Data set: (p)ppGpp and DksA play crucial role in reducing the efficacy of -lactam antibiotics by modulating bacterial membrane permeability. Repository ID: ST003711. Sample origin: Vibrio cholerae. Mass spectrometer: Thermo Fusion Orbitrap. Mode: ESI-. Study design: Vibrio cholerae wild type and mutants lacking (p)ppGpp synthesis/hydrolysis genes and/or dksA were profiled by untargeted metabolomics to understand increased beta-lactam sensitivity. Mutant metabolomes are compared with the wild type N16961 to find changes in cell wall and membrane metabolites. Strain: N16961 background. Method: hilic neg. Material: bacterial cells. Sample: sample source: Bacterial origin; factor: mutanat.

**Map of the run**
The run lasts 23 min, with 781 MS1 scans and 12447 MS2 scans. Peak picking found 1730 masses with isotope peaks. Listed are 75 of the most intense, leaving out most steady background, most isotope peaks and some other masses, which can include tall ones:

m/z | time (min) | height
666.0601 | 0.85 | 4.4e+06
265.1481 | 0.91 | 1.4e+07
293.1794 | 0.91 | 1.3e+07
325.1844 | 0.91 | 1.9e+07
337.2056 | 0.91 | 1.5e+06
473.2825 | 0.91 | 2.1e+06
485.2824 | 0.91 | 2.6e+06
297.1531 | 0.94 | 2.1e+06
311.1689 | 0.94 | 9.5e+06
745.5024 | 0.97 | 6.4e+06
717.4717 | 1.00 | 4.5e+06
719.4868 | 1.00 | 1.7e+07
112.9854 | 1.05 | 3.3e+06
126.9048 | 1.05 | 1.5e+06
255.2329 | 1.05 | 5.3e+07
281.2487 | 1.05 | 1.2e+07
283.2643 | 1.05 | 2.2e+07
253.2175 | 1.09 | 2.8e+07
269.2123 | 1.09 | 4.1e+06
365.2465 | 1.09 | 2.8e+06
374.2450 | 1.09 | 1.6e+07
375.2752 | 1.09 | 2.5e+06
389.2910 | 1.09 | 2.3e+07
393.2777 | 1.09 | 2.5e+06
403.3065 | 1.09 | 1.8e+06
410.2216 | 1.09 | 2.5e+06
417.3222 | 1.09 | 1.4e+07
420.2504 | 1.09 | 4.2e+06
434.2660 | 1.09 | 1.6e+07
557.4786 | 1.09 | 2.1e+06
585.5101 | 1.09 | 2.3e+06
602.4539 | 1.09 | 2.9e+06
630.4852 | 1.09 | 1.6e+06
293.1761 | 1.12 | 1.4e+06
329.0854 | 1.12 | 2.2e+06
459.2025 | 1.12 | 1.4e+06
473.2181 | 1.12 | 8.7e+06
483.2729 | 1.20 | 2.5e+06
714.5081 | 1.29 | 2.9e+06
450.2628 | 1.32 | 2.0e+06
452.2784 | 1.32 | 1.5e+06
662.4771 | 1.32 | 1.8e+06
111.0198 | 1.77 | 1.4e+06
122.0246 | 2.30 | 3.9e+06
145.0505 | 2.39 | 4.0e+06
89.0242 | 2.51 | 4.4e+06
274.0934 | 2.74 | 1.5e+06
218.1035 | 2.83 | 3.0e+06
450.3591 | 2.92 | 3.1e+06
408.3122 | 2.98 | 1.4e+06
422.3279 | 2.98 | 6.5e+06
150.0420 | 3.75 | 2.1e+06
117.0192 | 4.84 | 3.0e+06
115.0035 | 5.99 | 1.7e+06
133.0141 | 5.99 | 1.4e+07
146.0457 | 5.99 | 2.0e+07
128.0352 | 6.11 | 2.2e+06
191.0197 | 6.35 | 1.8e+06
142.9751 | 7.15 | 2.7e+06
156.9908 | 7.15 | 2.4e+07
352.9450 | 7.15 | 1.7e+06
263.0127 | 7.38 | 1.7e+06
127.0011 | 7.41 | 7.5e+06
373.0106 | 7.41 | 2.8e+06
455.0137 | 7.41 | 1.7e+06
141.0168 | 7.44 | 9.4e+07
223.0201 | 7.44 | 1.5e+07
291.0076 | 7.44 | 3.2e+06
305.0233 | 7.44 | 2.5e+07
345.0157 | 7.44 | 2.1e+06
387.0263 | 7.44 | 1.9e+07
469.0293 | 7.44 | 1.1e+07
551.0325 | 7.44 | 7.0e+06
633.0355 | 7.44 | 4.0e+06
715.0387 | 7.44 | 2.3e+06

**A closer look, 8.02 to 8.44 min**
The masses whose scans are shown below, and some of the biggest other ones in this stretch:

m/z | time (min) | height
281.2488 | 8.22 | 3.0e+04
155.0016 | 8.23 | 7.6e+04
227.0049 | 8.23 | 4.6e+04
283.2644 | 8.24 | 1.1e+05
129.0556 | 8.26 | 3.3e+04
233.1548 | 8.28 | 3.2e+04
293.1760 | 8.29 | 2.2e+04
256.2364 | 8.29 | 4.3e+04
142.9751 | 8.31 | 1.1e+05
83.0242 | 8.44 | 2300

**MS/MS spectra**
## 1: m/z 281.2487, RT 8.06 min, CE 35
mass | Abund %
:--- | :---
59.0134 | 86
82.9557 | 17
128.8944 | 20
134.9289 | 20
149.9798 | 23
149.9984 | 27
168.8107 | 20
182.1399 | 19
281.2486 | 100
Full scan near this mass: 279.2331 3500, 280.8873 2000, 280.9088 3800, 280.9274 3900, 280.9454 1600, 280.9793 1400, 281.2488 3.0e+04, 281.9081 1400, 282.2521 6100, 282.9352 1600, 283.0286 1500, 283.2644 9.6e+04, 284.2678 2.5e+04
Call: Tentative composition C18H33O2-.

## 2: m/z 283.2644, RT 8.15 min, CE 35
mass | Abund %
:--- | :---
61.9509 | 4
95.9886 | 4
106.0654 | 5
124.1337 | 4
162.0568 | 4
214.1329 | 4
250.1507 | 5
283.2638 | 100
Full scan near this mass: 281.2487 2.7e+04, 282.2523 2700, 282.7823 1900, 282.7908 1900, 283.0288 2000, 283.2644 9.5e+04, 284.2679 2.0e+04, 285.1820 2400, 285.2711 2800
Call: Tentative composition C18H35O2-.

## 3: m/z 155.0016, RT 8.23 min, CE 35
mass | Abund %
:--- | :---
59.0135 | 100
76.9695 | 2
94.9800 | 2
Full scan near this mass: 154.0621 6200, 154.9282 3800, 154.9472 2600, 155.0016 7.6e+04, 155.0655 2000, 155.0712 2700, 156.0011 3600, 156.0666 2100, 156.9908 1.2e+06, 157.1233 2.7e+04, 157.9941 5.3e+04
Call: Tentative composition C3H7O5S-. This spectrum alone may not be enough to confirm it. Estimated probability 0.79.
Peak formulas, by exact mass: m/z 59.0135 C2H3O2- (CH4O3S lost)
Possible structures for C3H8O5S [M-H]- (probability): 0.45 LLQ, O=S(=O)(O)CC(O)CO; 0.03 2,2-dihydroxypropane-1-sulfonic acid, CC(O)(O)CS(=O)(=O)O; 0.52 other

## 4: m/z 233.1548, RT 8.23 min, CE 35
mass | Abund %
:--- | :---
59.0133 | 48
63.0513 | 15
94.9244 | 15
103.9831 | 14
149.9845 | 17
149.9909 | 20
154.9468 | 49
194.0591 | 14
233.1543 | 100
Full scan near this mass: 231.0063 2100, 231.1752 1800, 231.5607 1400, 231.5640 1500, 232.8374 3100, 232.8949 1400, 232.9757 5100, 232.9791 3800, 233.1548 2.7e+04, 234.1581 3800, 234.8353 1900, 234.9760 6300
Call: Tentative composition C15H21O2-. This scan alone may not settle the call.

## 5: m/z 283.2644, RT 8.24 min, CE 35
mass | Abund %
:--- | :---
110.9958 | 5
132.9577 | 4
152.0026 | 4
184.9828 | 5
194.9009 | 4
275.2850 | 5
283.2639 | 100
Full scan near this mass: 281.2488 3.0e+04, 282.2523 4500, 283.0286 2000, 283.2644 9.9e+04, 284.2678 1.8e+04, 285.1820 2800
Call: Tentative composition C18H35O2-.

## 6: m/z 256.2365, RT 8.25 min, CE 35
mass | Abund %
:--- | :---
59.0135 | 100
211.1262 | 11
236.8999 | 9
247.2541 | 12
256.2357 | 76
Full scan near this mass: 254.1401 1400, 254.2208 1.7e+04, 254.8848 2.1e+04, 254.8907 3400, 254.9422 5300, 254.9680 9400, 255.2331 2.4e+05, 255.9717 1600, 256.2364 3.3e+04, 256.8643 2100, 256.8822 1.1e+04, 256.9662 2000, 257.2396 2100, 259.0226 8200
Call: Likely formula C16H32O2 ([M-H]-, ion C16H31O2-). The selected precursor is its M+1 isotope peak. Estimated probability 0.74.

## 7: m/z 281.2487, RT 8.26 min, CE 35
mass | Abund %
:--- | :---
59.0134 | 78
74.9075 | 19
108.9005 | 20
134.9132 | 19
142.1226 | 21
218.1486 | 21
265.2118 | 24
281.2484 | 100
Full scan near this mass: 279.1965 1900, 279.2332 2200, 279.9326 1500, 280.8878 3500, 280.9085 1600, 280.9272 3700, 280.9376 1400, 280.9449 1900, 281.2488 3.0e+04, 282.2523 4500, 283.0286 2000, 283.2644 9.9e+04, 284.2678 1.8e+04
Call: Tentative composition C18H33O2-.

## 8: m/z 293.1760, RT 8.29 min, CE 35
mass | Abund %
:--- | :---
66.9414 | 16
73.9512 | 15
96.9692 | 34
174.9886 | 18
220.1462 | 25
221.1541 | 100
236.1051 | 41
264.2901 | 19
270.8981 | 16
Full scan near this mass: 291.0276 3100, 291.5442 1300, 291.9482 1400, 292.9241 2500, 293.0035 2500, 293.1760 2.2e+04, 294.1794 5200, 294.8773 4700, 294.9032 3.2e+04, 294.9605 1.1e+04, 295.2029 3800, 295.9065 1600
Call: Ion formula C17H25O4-; adduct and structure open. This scan alone may not settle the call. Estimated probability 0.98.
Peak formulas, by exact mass: m/z 220.1462 C14H20O2-•; m/z 221.1541 C14H21O2- (C3H4O2 lost); m/z 236.1051 C13H16O4-•

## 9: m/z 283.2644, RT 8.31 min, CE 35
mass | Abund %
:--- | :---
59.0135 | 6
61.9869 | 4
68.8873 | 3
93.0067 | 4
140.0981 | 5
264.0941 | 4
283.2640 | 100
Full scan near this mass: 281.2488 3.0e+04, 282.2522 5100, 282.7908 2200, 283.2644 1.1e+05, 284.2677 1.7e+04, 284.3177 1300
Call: Ion formula C18H35O2-; adduct and structure open.

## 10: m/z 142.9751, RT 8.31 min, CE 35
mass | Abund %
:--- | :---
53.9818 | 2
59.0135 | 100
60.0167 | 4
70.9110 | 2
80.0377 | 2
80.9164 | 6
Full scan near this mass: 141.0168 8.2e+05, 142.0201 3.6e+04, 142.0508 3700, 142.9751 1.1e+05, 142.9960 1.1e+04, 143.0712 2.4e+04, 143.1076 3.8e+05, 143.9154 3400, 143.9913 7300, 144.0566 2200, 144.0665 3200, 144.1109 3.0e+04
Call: Tentative composition C2H4ClO5-. This ion alone may not settle the call. Estimated probability 0.68. The spectrum may be mixed.

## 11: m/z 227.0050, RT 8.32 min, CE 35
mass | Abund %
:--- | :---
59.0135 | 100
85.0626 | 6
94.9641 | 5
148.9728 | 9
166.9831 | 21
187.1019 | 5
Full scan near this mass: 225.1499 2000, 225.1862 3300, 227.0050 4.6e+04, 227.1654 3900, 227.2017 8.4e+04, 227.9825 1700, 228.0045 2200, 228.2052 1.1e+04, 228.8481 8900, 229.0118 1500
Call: Formula: undetermined. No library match. The spectrum may be mixed.

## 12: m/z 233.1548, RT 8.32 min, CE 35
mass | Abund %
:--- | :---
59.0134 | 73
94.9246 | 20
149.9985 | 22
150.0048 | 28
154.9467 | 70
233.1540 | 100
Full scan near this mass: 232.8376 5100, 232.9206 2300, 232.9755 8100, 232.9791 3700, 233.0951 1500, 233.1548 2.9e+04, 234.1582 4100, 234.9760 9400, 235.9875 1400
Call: Ion formula C15H21O2-; adduct and structure open. This scan alone may not settle the call.

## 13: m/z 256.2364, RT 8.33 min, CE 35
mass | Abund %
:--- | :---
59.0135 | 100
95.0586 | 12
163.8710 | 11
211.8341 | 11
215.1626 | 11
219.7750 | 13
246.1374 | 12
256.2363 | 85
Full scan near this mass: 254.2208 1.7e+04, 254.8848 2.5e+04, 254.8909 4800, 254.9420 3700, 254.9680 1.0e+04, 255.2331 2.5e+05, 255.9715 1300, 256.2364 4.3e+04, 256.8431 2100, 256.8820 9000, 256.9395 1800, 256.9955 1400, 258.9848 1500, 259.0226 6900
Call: Likely formula C16H32O2 ([M-H]-, ion C16H31O2-). The selected precursor is its M+1 isotope peak. Estimated probability 0.74.

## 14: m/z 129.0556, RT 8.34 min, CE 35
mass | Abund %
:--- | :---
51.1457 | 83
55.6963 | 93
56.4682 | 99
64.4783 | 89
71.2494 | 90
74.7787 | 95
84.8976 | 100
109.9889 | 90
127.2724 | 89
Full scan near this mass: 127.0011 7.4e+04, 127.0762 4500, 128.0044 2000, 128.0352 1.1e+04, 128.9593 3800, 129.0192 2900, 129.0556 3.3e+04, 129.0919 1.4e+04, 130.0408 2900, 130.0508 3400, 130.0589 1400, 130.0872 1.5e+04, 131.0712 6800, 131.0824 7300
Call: Ion formula C6H9O3-; adduct and structure open. This scan alone may not settle the call. Much of the strong signal is not assigned to this ion.

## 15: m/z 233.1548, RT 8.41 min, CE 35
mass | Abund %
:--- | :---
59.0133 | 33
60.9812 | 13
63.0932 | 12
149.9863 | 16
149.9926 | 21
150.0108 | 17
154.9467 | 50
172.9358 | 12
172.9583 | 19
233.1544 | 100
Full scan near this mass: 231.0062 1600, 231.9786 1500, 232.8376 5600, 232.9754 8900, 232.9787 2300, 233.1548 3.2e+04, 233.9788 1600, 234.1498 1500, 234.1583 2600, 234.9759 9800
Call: Ion formula C15H21O2-; adduct and structure open. This scan alone may not settle the call. Much of the strong signal is not assigned to this ion.

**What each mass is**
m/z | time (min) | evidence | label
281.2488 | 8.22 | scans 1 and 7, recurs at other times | tentatively C18H33O2- (perhaps background, or a peak's tail)
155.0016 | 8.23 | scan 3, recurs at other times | tentatively C3H7O5S- (perhaps background, or a peak's tail)
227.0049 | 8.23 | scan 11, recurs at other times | no label (perhaps background, or a peak's tail)
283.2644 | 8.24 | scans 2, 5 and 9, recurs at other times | tentatively C18H35O2- (perhaps background, or a peak's tail)
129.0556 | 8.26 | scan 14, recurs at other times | probably C6H9O3- (the spectrum may be mixed) (perhaps background, or a peak's tail)
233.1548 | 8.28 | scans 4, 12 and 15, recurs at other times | tentatively C15H21O2- (perhaps background, or a peak's tail)
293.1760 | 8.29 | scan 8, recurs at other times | probably C17H25O4- (perhaps background, or a peak's tail)
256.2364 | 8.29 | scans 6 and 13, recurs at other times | perhaps an isotope peak of C16H31O2- (perhaps background, or a peak's tail)
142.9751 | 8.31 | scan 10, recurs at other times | tentatively C2H4ClO5- (the spectrum may be mixed) (perhaps background, or a peak's tail)
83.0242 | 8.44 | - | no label